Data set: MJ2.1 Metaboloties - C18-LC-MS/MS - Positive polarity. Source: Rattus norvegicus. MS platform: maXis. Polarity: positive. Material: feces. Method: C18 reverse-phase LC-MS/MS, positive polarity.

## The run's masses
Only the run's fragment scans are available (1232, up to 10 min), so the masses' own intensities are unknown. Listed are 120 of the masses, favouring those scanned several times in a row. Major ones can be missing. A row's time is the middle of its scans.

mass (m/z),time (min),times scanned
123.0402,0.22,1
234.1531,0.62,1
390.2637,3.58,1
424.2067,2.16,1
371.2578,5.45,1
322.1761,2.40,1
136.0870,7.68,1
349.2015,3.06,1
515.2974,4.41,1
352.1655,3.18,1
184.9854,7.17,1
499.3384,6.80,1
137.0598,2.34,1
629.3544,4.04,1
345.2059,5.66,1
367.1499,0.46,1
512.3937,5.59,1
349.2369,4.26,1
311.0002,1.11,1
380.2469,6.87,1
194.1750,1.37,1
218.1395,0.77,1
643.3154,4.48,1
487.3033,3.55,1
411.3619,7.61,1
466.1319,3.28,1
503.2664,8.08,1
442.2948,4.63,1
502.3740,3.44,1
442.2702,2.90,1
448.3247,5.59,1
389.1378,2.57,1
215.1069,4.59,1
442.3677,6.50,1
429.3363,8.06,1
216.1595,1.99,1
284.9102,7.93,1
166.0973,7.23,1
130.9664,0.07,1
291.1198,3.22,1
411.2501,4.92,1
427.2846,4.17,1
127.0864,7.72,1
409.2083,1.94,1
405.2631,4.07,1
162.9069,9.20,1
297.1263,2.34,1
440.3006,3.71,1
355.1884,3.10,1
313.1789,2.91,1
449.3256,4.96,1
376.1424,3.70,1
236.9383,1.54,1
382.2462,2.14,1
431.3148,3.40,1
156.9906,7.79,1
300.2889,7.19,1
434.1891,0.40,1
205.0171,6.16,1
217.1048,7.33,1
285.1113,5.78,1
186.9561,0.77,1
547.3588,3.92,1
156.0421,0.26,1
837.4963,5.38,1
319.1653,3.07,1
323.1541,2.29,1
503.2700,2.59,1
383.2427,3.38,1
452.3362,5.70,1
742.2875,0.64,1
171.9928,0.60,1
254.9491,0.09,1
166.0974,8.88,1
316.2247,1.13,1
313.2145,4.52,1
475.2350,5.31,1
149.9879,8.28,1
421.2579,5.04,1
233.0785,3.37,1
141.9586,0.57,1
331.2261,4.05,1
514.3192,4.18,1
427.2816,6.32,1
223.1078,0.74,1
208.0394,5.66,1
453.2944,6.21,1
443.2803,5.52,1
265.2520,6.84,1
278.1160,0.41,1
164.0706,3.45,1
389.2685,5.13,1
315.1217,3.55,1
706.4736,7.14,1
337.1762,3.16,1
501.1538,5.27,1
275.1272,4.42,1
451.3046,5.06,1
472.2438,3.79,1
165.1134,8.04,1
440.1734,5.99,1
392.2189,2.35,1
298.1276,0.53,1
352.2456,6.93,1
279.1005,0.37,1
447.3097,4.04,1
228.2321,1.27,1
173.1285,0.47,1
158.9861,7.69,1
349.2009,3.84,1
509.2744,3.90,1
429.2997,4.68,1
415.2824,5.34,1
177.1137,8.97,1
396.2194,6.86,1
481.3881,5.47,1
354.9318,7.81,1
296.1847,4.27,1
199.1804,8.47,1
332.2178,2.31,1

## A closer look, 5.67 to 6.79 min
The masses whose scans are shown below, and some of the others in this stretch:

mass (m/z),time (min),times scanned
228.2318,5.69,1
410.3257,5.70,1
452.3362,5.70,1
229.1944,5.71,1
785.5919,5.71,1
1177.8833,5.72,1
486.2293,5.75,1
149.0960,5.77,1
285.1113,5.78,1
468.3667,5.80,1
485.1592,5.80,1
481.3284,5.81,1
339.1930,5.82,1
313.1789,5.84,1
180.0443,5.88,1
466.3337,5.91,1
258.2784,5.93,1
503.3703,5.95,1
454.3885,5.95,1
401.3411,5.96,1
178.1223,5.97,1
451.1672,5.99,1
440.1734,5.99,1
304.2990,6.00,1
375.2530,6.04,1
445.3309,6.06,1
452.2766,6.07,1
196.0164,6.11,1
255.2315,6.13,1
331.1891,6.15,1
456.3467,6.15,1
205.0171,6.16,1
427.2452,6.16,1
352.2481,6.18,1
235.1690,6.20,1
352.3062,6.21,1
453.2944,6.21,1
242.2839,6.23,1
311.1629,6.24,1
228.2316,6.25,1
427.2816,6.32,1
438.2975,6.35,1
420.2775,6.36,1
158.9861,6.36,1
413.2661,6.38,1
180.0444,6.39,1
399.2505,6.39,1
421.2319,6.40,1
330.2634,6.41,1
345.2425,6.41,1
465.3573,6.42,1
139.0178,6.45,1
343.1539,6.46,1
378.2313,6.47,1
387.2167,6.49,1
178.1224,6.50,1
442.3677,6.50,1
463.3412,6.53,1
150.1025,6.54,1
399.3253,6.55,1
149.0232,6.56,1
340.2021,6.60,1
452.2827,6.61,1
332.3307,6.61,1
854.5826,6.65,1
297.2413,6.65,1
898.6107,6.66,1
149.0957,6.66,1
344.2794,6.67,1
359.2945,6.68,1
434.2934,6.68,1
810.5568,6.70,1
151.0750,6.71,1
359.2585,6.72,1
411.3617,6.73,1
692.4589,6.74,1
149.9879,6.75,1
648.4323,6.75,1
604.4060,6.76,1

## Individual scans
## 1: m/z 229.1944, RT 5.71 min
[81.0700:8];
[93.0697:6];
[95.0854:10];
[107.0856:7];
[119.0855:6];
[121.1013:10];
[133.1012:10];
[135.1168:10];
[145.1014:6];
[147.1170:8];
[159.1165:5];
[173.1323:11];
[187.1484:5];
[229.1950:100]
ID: Ion formula C17H25+; adduct and structure open.
Peak formulas, by exact mass: 81.0700 C6H9+; 93.0697 C7H9+; 95.0854 C7H11+; 107.0856 C8H11+; 119.0855 C9H11+; 121.1013 C9H13+; 133.1012 C10H13+ (C7H12 lost); 135.1168 C10H15+ (C7H10 lost); 145.1014 C11H13+ (C6H12 lost); 147.1170 C11H15+ (C6H10 lost); 159.1165 C12H15+ (C5H10 lost); 173.1323 C13H17+ (C4H8 lost); 187.1484 C14H19+ (C3H6 lost); 229.1950 C17H25+ precursor

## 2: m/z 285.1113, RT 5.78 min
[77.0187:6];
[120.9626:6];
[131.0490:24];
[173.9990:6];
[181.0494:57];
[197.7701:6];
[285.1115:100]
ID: Likely formula C17H16O4 ([M+H]+, ion C17H17O4+).
Peak formulas, by exact mass: 131.0490 C9H7O+; 181.0494 C9H9O4+; 285.1115 C17H17O4+ precursor
Possible structures for C17H16O4 [M+H]+ (probability): Alpinetin Methyl Ether, COc1cc(OC)c2c(c1)OC(c1ccccc1)CC2=O: 17%; Flavokawain b, COc1cc(O)c(C(=O)C=Cc2ccccc2)c(OC)c1: 16%; 2',4'-dihydroxy-3'-methyl-6'-methoxychalcone, COc1cc(O)c(C)c(O)c1C(=O)C=Cc1ccccc1: 9%; 6,7-dimethoxy-2-phenyl-2,3-dihydrochromen-4-one, COc1cc2c(cc1OC)C(=O)CC(c1ccccc1)O2: 4%; not listed: 54%

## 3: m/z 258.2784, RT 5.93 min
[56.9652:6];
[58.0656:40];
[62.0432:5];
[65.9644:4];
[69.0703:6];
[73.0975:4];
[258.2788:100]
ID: Tentative composition C16H36NO+.
Peak formulas, by exact mass: 58.0656 C3H8N+; 69.0703 C5H9+; 258.2788 C16H36NO+ precursor

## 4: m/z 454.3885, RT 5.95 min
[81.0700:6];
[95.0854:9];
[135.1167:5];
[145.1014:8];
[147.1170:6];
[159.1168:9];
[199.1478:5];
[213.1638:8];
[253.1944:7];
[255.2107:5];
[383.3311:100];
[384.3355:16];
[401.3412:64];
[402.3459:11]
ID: 5beta-cholestane-3alpha,7alpha,12alpha,26-tetrol, CC(CO)CCCC(C)C1CCC2C3C(O)CC4CC(O)CCC4(C)C3CC(O)C12C or a close isomer (C27H48O4, [M+NH4]+).
Peak formulas, by exact mass: 81.0700 C6H9+; 95.0854 C7H11+; 135.1167 C10H15+; 145.1014 C11H13+; 147.1170 C11H15+; 159.1168 C12H15+; 199.1478 C15H19+; 213.1638 C16H21+; 383.3311 C27H43O+; 401.3412 C27H45O2+ (2 H2O + NH3 lost)
Possible structures for C27H48O4 [M+NH4]+ (probability): 5beta-cholestane-3alpha,7alpha,12alpha,26-tetrol, CC(CO)CCCC(C)C1CCC2C3C(O)CC4CC(O)CCC4(C)C3CC(O)C12C: 42%; 5beta-Cholestane-3alpha,7alpha,12alpha,23-tetrol, CC(C)CC(O)CC(C)C1CCC2C3C(O)CC4CC(O)CCC4(C)C3CC(O)C12C: 5%; Cholestane-3,7,12,25-tetrol, CC(CCCC(C)(C)O)C1CCC2C3C(O)CC4CC(O)CCC4(C)C3CC(O)C12C: 4%; 5alpha-Cholestane-3alpha,7alpha,16alpha,26-tetrol, CC(CO)CCCC(C)C1C(O)CC2C3C(O)CC4CC(O)CCC4(C)C3CCC21C: 4%; 5beta-cholestane-3alpha,7alpha,12alpha,24-tetrol, CC(C)C(O)CCC(C)C1CCC2C3C(O)CC4CC(O)CCC4(C)C3CC(O)C12C: 3%; not listed: 42%

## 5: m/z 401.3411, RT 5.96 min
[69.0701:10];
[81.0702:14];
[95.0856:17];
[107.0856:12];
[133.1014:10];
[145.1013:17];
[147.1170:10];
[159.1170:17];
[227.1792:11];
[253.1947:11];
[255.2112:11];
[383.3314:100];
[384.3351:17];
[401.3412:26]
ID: Elutes with scan 4, and together they fit one molecule, C27H48O4, as [M+NH4]+ there and [M+H-2H2O]+ here. So this ion is probably C27H45O2+.
Peak formulas, by exact mass: 69.0701 C5H9+; 81.0702 C6H9+; 95.0856 C7H11+; 107.0856 C8H11+; 133.1014 C10H13+; 145.1013 C11H13+; 147.1170 C11H15+; 159.1170 C12H15+; 227.1792 C17H23+; 255.2112 C19H27+; 383.3314 C27H43O+ (H2O lost); 401.3412 C27H45O2+ precursor

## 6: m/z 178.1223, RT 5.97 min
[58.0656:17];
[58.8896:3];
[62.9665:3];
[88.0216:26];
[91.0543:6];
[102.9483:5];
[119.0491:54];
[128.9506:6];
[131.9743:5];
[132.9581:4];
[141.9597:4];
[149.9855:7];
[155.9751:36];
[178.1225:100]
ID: Ion formula C11H16NO+; adduct and structure open.
Peak formulas, by exact mass: 58.0656 C3H8N+; 91.0543 C7H7+ (C4H9NO lost); 119.0491 C8H7O+ (C3H9N lost); 178.1225 C11H16NO+ precursor
Possible structures for C11H16NO [M]+ (probability): trimethyl(phenacyl)azanium, C[N+](C)(C)CC(=O)c1ccccc1: 23%; (3-formylphenyl)methyl-trimethylazanium, C[N+](C)(C)Cc1cccc(C=O)c1: 18%; (2-formylphenyl)methyl-trimethylazanium, C[N+](C)(C)Cc1ccccc1C=O: 17%; (4-formylphenyl)methyl-trimethylazanium, C[N+](C)(C)Cc1ccc(C=O)cc1: 4%; not listed: 38%

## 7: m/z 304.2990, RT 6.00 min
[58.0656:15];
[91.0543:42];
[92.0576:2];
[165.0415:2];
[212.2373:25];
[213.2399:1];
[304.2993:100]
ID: Benzododecinium, CCCCCCCCCCCC[N+](C)(C)Cc1ccccc1 or a close isomer (C21H38N, [M]+). Likely class: Benzene and substituted derivatives.
Peak formulas, by exact mass: 58.0656 C3H8N+; 91.0543 C7H7+; 212.2373 C14H30N+ (C7H8 lost); 304.2993 C21H38N+ precursor

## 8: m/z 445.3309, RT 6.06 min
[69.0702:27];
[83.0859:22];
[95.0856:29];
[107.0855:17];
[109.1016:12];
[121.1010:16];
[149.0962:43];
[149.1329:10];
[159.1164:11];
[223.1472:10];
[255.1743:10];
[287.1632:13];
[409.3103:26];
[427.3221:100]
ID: Ion formula C28H45O4+; adduct and structure open.
Peak formulas, by exact mass: 69.0702 C5H9+; 83.0859 C6H11+; 95.0856 C7H11+; 107.0855 C8H11+; 109.1016 C8H13+; 121.1010 C9H13+; 149.0962 C10H13O+; 149.1329 C11H17+; 159.1164 C12H15+; 223.1472 C17H19+; 255.1743 C18H23O+; 287.1632 C18H23O3+; 409.3103 C28H41O2+ (2 H2O lost); 427.3221 C28H43O3+ (H2O lost)

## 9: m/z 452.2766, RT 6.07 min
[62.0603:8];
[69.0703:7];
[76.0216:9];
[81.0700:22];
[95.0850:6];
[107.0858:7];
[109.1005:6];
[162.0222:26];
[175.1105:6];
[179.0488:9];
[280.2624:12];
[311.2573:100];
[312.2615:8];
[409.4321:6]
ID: Lipid: LPE 16:1 (C21H42NO7P, [M+H]+). Double-bond position and branching are not determined.
Peak formulas, by exact mass: 62.0603 C2H8NO+; 69.0703 C5H9+; 81.0700 C6H9+; 95.0850 C7H11+; 107.0858 C8H11+; 109.1005 C8H13+; 179.0488 C13H7O+; 280.2624 C18H34NO+; 311.2573 C19H35O3+

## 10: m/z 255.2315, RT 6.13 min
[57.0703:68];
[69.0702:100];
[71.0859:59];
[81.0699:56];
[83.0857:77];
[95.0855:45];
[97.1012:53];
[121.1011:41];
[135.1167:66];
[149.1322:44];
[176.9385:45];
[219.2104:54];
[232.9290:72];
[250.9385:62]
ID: Ion formula C16H31O2+; adduct and structure open.
Peak formulas, by exact mass: 57.0703 C4H9+; 69.0702 C5H9+; 71.0859 C5H11+; 81.0699 C6H9+; 83.0857 C6H11+; 95.0855 C7H11+; 97.1012 C7H13+; 121.1011 C9H13+; 135.1167 C10H15+; 219.2104 C16H27+ (2 H2O lost)

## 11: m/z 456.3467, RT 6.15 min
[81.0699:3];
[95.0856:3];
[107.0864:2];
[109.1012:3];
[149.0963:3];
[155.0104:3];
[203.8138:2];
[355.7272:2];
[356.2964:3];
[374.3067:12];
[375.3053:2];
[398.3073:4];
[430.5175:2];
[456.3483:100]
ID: Ion formula C29H46NO3+; adduct and structure open.
Peak formulas, by exact mass: 81.0699 C6H9+; 95.0856 C7H11+; 107.0864 C8H11+; 109.1012 C8H13+; 149.0963 C10H13O+; 356.2964 C24H38NO+; 374.3067 C24H40NO2+ (C5H6O lost); 375.3053 C28H39+; 398.3073 C26H40NO2+ (C3H6O lost); 456.3483 C29H46NO3+ precursor

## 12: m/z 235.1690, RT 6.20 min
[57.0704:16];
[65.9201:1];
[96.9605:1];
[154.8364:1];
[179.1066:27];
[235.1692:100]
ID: Likely formula C15H22O2 ([M+H]+, ion C15H23O2+).
Peak formulas, by exact mass: 57.0704 C4H9+; 179.1066 C11H15O2+ (C4H8 lost); 235.1692 C15H23O2+ precursor
Possible structures for C15H22O2 [M+H]+ (probability): 3,5-Ditert-butyl-4-hydroxybenzaldehyde, CC(C)(C)c1cc(C=O)cc(C(C)(C)C)c1O: 38%; butan-2-yl 4-tert-butylbenzoate, CCC(C)OC(=O)c1ccc(C(C)(C)C)cc1: 7%; 3,5-Di-tert-butylsalicylaldehyde, CC(C)(C)c1cc(C=O)c(O)c(C(C)(C)C)c1: 6%; 2-methylpropyl 4-butylbenzoate, CCCCc1ccc(C(=O)OCC(C)C)cc1: 4%; not listed: 45%

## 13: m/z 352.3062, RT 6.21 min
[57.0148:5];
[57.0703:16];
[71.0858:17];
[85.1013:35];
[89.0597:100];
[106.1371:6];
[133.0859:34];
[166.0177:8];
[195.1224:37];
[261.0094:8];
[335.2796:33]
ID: Likely formula C18H38O5 ([M+NH4]+, ion C18H42NO5+).
Peak formulas, by exact mass: 57.0703 C4H9+; 71.0858 C5H11+; 85.1013 C6H13+; 195.1224 C8H19O5+; 335.2796 C18H39O5+ (NH3 lost)
Possible structures for C18H38O5 [M+NH4]+ (probability): 2-[2-[2-(2-decoxyethoxy)ethoxy]ethoxy]ethanol, CCCCCCCCCCOCCOCCOCCOCCO: 37%; 2-[2-[2-[2-(8-methylnonoxy)ethoxy]ethoxy]ethoxy]ethanol, CC(C)CCCCCCCOCCOCCOCCOCCO: 5%; not listed: 58%

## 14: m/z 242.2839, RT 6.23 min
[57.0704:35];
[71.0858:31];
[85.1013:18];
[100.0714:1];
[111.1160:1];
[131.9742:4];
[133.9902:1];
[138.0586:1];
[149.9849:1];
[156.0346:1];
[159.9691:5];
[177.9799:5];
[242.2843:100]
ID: Ion formula C16H36N+; adduct and structure open.
Peak formulas, by exact mass: 57.0704 C4H9+; 71.0858 C5H11+; 85.1013 C6H13+; 242.2843 C16H36N+ precursor

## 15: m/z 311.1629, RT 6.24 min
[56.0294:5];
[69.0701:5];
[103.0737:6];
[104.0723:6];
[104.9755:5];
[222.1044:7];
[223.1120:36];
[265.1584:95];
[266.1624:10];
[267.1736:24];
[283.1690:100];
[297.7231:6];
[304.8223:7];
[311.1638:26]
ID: Ion formula C20H23O3+; adduct and structure open.
Peak formulas, by exact mass: 69.0701 C5H9+; 223.1120 C16H15O+ (C4H8O2 lost); 265.1584 C19H21O+ (CH2O2 lost); 267.1736 C19H23O+ (CO2 lost); 283.1690 C19H23O2+ (CO lost); 311.1638 C20H23O3+ precursor

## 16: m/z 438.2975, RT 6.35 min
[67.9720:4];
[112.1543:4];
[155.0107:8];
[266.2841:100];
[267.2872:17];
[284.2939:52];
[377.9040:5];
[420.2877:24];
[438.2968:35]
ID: Lipid LPE O-16:1 (C21H44NO6P, [M+H]+); chains and positions are not fixed.
Peak formulas, by exact mass: 155.0107 C3H8O5P+; 266.2841 C18H36N+; 284.2939 C18H38NO+; 420.2877 C21H43NO5P+ (H2O lost); 438.2968 C21H45NO6P+ precursor

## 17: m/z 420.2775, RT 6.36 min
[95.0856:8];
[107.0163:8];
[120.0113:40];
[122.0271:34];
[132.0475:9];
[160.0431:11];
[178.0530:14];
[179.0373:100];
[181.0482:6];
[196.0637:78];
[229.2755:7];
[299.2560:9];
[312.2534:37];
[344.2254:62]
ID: Likely formula C21H41NO5S ([M+H]+, ion C21H42NO5S+).
Peak formulas, by exact mass: 95.0856 C7H11+; 107.0163 C3H7O2S+; 120.0113 C3H6NO2S+; 122.0271 C3H8NO2S+; 132.0475 C5H10NOS+; 160.0431 C6H10NO2S+; 178.0530 C6H12NO3S+; 179.0373 C6H11O4S+; 196.0637 C6H14NO4S+; 312.2534 C18H34NO3+; 344.2254 C18H34NO3S+ (C3H8O2 lost)
Possible structures for C21H41NO5S [M+H]+ (probability): CCCCCCCCCCCCCCC(=O)NC(CSCC(O)CO)C(=O)O (in silico): 23%; not listed: 77%

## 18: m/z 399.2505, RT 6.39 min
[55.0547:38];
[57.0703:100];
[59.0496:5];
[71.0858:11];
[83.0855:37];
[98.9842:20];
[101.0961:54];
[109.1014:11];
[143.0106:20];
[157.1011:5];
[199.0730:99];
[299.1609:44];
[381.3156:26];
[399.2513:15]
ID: Tri(butoxyethyl)phosphate, CCCCOCCOP(=O)(OCCOCCCC)OCCOCCCC; C18H39O7P, [M+H]+. No standard was run.
Peak formulas, by exact mass: 55.0547 C4H7+; 57.0703 C4H9+ from *CCCC; 59.0496 C3H7O+; 71.0858 C5H11+; 83.0855 C6H11+; 98.9842 H4O4P+; 101.0961 C6H13O+ from *CCOCCCC; 109.1014 C8H13+; 143.0106 C2H8O5P+; 157.1011 C12H13+; 199.0730 C6H16O5P+; 299.1609 C12H28O6P+ from *OP(=O)(OCCOCCCC)OCCOCCCC; 399.2513 C18H40O7P+ precursor
Possible structures for C18H39O7P [M+H]+ (probability): Tri(butoxyethyl)phosphate, CCCCOCCOP(=O)(OCCOCCCC)OCCOCCCC: 95%; not listed: 5%

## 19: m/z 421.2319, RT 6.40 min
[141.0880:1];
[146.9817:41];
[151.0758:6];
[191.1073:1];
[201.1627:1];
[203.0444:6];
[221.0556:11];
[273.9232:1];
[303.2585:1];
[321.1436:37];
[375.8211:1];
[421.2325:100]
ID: Elutes with scan 18, and the two masses fit one molecule, C18H39O7P, as [M+H]+ there and [M+Na]+ here. The ion is then C18H39NaO7P+.
Peak formulas, by exact mass: 146.9817 C2H5NaO4P+; 151.0758 C9H11O2+; 203.0444 C6H13NaO4P+; 221.0556 C6H15NaO5P+; 321.1436 C12H27NaO6P+; 421.2325 C18H39NaO7P+ precursor
Possible structures for C18H39O7P [M+Na]+ (probability): Tri(butoxyethyl)phosphate, CCCCOCCOP(=O)(OCCOCCCC)OCCOCCCC: 17%; not listed: 83%

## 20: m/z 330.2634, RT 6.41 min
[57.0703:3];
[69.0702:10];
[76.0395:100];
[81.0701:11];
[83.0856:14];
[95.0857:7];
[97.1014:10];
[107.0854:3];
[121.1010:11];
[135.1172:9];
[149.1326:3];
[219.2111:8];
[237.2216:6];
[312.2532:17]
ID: Putatively 3-hydroxyhexadecanoyl glycine (C18H35NO4, [M+H]+): CCCCCCCCCCCCCC(O)CC(=O)NCC(=O)O Branching and double-bond position are not determined by this spectrum.
Peak formulas, by exact mass: 57.0703 C4H9+; 69.0702 C5H9+; 76.0395 C2H6NO2+; 81.0701 C6H9+; 83.0856 C6H11+; 95.0857 C7H11+; 97.1014 C7H13+; 107.0854 C8H11+; 121.1010 C9H13+; 135.1172 C10H15+; 149.1326 C11H17+; 219.2111 C16H27+; 237.2216 C16H29O+ (C2H7NO3 lost); 312.2532 C18H34NO3+ (H2O lost)

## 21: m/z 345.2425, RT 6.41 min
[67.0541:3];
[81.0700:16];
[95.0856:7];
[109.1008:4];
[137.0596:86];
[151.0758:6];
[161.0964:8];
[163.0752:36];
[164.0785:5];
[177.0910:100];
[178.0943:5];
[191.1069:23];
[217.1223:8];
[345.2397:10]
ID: Ion formula C22H33O3+; adduct and structure open.
Peak formulas, by exact mass: 81.0700 C6H9+; 95.0856 C7H11+; 109.1008 C8H13+; 137.0596 C8H9O2+; 151.0758 C9H11O2+; 161.0964 C11H13O+; 163.0752 C10H11O2+; 177.0910 C11H13O2+; 191.1069 C12H15O2+; 217.1223 C14H17O2+; 345.2397 C22H33O3+ precursor

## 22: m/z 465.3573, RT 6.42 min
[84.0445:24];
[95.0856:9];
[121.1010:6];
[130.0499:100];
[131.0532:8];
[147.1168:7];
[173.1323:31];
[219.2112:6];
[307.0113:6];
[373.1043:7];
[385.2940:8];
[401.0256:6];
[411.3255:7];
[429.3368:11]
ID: Ion formula C28H49O5+; adduct and structure open. This scan alone may not settle the call. Much of the strong signal is not assigned to this ion.

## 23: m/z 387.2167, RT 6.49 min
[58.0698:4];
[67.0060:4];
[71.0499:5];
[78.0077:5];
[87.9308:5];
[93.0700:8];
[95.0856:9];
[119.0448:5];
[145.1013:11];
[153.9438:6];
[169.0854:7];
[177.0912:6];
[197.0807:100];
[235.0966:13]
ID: Ion formula C23H31O5+; adduct and structure open.
Peak formulas, by exact mass: 71.0499 C4H7O+; 93.0700 C7H9+; 95.0856 C7H11+; 145.1013 C11H13+; 169.0854 C9H13O3+; 177.0912 C11H13O2+; 197.0807 C10H13O4+; 235.0966 C13H15O4+

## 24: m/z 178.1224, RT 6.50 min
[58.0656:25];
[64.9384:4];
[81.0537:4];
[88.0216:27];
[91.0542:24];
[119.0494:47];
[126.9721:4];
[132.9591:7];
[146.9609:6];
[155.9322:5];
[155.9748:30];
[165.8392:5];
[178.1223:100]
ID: Ion formula C11H16NO+; adduct and structure open.
Peak formulas, by exact mass: 58.0656 C3H8N+; 91.0542 C7H7+ (C4H9NO lost); 119.0494 C8H7O+ (C3H9N lost); 178.1223 C11H16NO+ precursor
Possible structures for C11H16NO [M]+ (probability): trimethyl(phenacyl)azanium, C[N+](C)(C)CC(=O)c1ccccc1: 23%; (3-formylphenyl)methyl-trimethylazanium, C[N+](C)(C)Cc1cccc(C=O)c1: 18%; (2-formylphenyl)methyl-trimethylazanium, C[N+](C)(C)Cc1ccccc1C=O: 17%; (4-formylphenyl)methyl-trimethylazanium, C[N+](C)(C)Cc1ccc(C=O)cc1: 4%; not listed: 38%

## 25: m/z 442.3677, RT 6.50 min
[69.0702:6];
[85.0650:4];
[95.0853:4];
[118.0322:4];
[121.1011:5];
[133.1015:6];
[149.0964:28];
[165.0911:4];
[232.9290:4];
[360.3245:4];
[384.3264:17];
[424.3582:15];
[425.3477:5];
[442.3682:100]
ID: Tentative composition C29H48NO2+.
Peak formulas, by exact mass: 69.0702 C5H9+; 85.0650 C5H9O+; 95.0853 C7H11+; 121.1011 C9H13+; 133.1015 C10H13+; 149.0964 C10H13O+; 165.0911 C10H13O2+; 360.3245 C24H42NO+ (C5H6O lost); 384.3264 C26H42NO+ (C3H6O lost); 424.3582 C29H46NO+ (H2O lost); 442.3682 C29H48NO2+ precursor
Possible structures for C29H47NO2 [M+H]+ (probability): CC1CCC2(C)CCC3(C)C(=CC(=O)C4C5(C)CCC(O)C(C)(N)C5CCC43C)C2C1C: 12%; not listed: 88%

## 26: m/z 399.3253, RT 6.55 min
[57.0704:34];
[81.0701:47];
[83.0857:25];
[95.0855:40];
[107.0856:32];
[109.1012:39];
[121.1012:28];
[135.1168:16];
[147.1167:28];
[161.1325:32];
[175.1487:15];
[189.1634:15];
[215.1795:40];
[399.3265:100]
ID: Ion formula C27H43O2+; adduct and structure open.
Peak formulas, by exact mass: 57.0704 C4H9+; 81.0701 C6H9+; 83.0857 C6H11+; 95.0855 C7H11+; 107.0856 C8H11+; 109.1012 C8H13+; 121.1012 C9H13+; 135.1168 C10H15+; 147.1167 C11H15+; 161.1325 C12H17+; 175.1487 C13H19+; 189.1634 C14H21+; 215.1795 C16H23+; 399.3265 C27H43O2+ precursor
Possible structures (probability): 3-hydroxy-5-cholestenoic acid, CC(CCCC(C)C1CCC2C3CC=C4CC(O)CCC4(C)C3CCC12C)C(=O)O as [M+H-H2O]+: 7%; 3beta,7beta-Dihydroxy-5beta-cholestan-26-oic acid, CC(CCCC(C)C1CCC2C3C(O)CC4CC(O)CCC4(C)C3CCC12C)C(=O)O as [M+H-2H2O]+: 6%; not listed: 87%

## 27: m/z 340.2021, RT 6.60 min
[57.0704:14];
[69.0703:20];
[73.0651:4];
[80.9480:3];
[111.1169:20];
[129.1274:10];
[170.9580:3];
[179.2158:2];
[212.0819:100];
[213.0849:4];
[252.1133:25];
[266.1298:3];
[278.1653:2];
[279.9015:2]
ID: Likely formula C20H25N3O2 ([M+H]+, ion C20H26N3O2+).
Peak formulas, by exact mass: 57.0704 C4H9+; 69.0703 C5H9+; 73.0651 C4H9O+; 111.1169 C8H15+; 129.1274 C8H17O+; 212.0819 C12H10N3O+; 252.1133 C15H14N3O+ (C5H12O lost)

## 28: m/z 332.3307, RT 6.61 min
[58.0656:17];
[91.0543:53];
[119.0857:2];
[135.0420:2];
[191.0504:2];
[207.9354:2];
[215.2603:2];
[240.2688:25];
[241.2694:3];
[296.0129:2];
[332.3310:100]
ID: Benzyl-dimethyl-tetradecylammonium, CCCCCCCCCCCCCC[N+](C)(C)Cc1ccccc1 or a close isomer (C23H42N, [M]+).
Peak formulas, by exact mass: 58.0656 C3H8N+; 91.0543 C7H7+; 119.0857 C9H11+; 240.2688 C16H34N+ (C7H8 lost); 332.3310 C23H42N+ precursor

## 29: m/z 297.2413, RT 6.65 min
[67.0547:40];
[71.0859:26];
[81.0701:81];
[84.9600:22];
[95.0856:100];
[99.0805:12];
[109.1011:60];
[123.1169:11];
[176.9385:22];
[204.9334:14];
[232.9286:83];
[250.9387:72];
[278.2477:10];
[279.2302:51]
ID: Ion formula C18H33O3+; adduct and structure open.
Peak formulas, by exact mass: 67.0547 C5H7+; 71.0859 C5H11+; 81.0701 C6H9+; 95.0856 C7H11+; 99.0805 C6H11O+; 109.1011 C8H13+; 123.1169 C9H15+

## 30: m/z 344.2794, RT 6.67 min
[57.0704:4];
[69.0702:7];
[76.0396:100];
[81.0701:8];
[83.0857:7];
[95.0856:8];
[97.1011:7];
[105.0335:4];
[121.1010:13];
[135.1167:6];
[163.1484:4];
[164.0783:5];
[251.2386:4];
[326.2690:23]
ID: Ion formula C19H38NO4+; adduct and structure open.
Peak formulas, by exact mass: 69.0702 C5H9+; 76.0396 C2H6NO2+; 81.0701 C6H9+; 83.0857 C6H11+; 95.0856 C7H11+; 97.1011 C7H13+; 105.0335 C7H5O+; 121.1010 C9H13+; 135.1167 C10H15+; 326.2690 C19H36NO3+ (H2O lost)

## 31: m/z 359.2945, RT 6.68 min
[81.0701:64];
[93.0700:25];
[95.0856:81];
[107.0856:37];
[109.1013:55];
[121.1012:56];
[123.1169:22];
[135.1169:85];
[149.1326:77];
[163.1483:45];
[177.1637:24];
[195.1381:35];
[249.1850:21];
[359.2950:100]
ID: [M+H-H2O]+, C24H40O3, CC(CCC(=O)O)C1CCC2C3CCC4CC(O)CCC4(C)C3CCC12C, Lithocholic acid [level 2].
Peak formulas, by exact mass: 81.0701 C6H9+; 93.0700 C7H9+; 95.0856 C7H11+; 107.0856 C8H11+; 109.1013 C8H13+; 121.1012 C9H13+; 123.1169 C9H15+; 135.1169 C10H15+; 149.1326 C11H17+; 163.1483 C12H19+; 177.1637 C13H21+; 195.1381 C12H19O2+; 249.1850 C16H25O2+; 359.2950 C24H39O2+ precursor

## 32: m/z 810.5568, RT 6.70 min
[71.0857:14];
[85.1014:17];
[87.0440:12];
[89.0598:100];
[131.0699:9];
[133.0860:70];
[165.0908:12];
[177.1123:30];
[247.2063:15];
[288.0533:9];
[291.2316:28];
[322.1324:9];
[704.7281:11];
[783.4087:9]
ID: Likely formula C41H76O14 ([M+NH4]+, ion C41H80NO14+).
Peak formulas, by exact mass: 71.0857 C5H11+; 85.1014 C6H13+; 87.0440 C4H7O2+; 89.0598 C4H9O2+; 131.0699 C6H11O3+; 133.0860 C6H13O3+; 165.0908 C10H13O2+; 177.1123 C8H17O4+; 247.2063 C17H27O+; 291.2316 C19H31O2+
Possible structures for C41H76O14 [M+NH4]+ (probability): CCCCCCCCCc1ccc(OCCOCCOCCOCCOCCOCCOCCOCCOCCOCCOCCOCCOCCO)cc1: 44%; CCCCCC(C)(CC)c1ccc(OCCOCCOCCOCCOCCOCCOCCOCCOCCOCCOCCOCCOCCO)cc1: 4%; CCCCCCC(C)(C)c1ccc(OCCOCCOCCOCCOCCOCCOCCOCCOCCOCCOCCOCCOCCO)cc1: 4%; CCC(C)CCC(CC)c1ccc(OCCOCCOCCOCCOCCOCCOCCOCCOCCOCCOCCOCCOCCO)cc1: 3%; not listed: 45%

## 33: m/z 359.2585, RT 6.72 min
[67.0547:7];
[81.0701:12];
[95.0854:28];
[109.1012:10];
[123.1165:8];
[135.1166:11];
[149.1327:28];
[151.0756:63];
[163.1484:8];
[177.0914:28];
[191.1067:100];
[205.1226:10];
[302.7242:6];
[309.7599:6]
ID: Tentative composition C23H35O3+.
Peak formulas, by exact mass: 67.0547 C5H7+; 81.0701 C6H9+; 95.0854 C7H11+; 109.1012 C8H13+; 123.1165 C9H15+; 135.1166 C10H15+; 149.1327 C11H17+; 151.0756 C9H11O2+; 163.1484 C12H19+; 177.0914 C11H13O2+; 191.1067 C12H15O2+; 205.1226 C13H17O2+

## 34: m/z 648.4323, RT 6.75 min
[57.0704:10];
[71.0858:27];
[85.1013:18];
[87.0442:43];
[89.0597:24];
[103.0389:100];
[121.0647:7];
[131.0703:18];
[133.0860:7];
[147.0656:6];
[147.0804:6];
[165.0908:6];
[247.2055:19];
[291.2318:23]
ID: Likely formula C33H58O11 ([M+NH4]+, ion C33H62NO11+).
Peak formulas, by exact mass: 57.0704 C4H9+; 71.0858 C5H11+; 85.1013 C6H13+; 87.0442 C4H7O2+; 89.0597 C4H9O2+; 103.0389 C4H7O3+; 121.0647 C8H9O+; 131.0703 C6H11O3+; 133.0860 C6H13O3+; 147.0656 C6H11O4+; 147.0804 C10H11O+; 165.0908 C10H13O2+; 247.2055 C17H27O+; 291.2318 C19H31O2+
Possible structures for C33H58O11 [M+NH4]+ (probability): CCCCCCCCCc1ccc(OCCOCCOCCOCCOCCOCCOCCOCCOCC(=O)O)cc1 (in silico): 11%; CCC(C)CCC(CC)c1ccc(OCCOCCOCCOCCOCCOCCOCCOCCOCC(=O)O)cc1: 5%; not listed: 84%

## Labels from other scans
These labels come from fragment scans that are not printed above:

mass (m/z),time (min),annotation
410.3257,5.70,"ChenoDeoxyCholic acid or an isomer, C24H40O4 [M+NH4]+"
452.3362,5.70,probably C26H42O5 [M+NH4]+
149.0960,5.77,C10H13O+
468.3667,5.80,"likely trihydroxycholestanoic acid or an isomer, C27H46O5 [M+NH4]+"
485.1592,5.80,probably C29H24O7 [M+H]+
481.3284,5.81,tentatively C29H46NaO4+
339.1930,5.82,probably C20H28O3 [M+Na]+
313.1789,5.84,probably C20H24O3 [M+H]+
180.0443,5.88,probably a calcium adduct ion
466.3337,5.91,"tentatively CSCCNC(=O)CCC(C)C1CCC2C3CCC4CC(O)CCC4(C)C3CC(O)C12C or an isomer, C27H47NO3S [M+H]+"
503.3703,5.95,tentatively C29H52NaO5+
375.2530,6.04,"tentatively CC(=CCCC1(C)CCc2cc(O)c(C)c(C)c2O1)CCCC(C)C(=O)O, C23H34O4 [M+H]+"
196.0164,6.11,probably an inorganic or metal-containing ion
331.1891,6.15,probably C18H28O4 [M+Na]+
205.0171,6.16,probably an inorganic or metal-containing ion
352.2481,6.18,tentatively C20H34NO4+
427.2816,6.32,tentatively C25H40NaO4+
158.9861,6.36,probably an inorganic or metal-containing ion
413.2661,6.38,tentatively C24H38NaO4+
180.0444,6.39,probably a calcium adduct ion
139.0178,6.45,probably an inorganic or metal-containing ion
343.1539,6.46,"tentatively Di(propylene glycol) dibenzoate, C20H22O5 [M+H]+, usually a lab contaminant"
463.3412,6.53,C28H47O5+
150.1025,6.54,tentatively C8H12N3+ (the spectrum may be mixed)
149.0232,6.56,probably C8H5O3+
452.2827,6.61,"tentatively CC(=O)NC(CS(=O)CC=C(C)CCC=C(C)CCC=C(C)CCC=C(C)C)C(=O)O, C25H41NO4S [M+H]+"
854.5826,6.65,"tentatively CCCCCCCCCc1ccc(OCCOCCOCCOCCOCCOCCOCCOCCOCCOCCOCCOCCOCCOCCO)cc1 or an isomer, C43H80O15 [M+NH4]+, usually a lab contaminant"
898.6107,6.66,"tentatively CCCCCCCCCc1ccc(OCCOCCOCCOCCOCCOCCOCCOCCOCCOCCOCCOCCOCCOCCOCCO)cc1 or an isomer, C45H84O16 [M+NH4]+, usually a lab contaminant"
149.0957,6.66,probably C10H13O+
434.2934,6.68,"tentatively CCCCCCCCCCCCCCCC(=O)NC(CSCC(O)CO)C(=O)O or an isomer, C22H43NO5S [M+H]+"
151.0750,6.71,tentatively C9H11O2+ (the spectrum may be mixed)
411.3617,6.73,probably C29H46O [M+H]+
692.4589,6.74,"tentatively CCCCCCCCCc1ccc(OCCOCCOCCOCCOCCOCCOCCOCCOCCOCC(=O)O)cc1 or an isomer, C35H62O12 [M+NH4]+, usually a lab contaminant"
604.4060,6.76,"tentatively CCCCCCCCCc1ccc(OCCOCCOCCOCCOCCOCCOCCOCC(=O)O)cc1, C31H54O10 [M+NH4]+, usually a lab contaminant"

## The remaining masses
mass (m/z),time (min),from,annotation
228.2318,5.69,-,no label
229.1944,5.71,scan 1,C17H25+
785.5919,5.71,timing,probably [2M+H]+ of the molecule that gives 410.3257 (ChenoDeoxyCholic acid or an isomer)
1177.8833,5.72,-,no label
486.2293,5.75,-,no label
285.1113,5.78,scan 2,probably C17H16O4 [M+H]+
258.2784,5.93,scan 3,tentatively C16H36NO+
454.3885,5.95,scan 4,"5beta-cholestane-3alpha,7alpha,12alpha,26-tetrol or an isomer, C27H48O4 [M+NH4]+"
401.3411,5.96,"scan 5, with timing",probably [M+H-2H2O]+ of the molecule that gives 454.3885 (C27H48O4)
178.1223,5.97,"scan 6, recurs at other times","C11H16NO+ (perhaps background, or a peak's tail)"
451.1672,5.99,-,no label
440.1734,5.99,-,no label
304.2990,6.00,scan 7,"Benzododecinium or an isomer, C21H38N [M]+, usually a lab contaminant"
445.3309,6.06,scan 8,C28H45O4+
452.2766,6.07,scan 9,"LPE 16:1, C21H42NO7P [M+H]+"
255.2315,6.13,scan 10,C16H31O2+
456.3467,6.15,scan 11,C29H46NO3+
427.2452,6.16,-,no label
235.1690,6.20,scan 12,probably C15H22O2 [M+H]+
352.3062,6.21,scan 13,probably C18H38O5 [M+NH4]+
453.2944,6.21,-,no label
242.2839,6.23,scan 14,C16H36N+
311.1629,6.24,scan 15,C20H23O3+
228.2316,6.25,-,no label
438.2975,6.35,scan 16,"LPE O-16:1, C21H44NO6P [M+H]+"
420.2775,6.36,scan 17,probably C21H41NO5S [M+H]+
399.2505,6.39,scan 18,"Tri(butoxyethyl)phosphate, C18H39O7P [M+H]+, usually a lab contaminant"
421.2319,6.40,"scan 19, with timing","probably [M+Na]+ of the molecule that gives 399.2505 (Tri(butoxyethyl)phosphate), usually a lab contaminant"
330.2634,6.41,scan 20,"putatively 3-hydroxyhexadecanoyl glycine or an isomer, C18H35NO4 [M+H]+"
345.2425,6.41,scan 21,C22H33O3+
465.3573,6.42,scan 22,probably C28H49O5+ (the spectrum may be mixed)
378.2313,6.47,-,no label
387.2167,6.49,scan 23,C23H31O5+
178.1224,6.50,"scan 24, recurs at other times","C11H16NO+ (perhaps background, or a peak's tail)"
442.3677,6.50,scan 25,tentatively C29H48NO2+
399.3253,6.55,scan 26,C27H43O2+
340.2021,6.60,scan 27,probably C20H25N3O2 [M+H]+
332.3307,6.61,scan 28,"Benzyl-dimethyl-tetradecylammonium or an isomer, C23H42N [M]+, usually a lab contaminant"
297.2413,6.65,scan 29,C18H33O3+
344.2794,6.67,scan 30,C19H38NO4+
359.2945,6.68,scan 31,"putatively Lithocholic acid, C24H40O3 [M+H-H2O]+"
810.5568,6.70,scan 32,probably C41H76O14 [M+NH4]+
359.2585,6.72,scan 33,tentatively C23H35O3+
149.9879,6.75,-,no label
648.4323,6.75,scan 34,probably C33H58O11 [M+NH4]+

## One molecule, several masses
- At 5.70 min, 2 masses probably come from one molecule, ChenoDeoxyCholic acid or an isomer (C24H40O4): 410.3257 [M+NH4]+ and 785.5919 [2M+H]+.
- At 5.95 min, 2 masses probably come from one molecule, 5beta-cholestane-3alpha,7alpha,12alpha,26-tetrol or an isomer (C27H48O4): 454.3885 [M+NH4]+ and 401.3411 [M+H-2H2O]+.
- At 6.39 min, 2 masses probably come from one molecule, Tri(butoxyethyl)phosphate (C18H39O7P), usually a lab contaminant: 399.2505 [M+H]+ and 421.2319 [M+Na]+.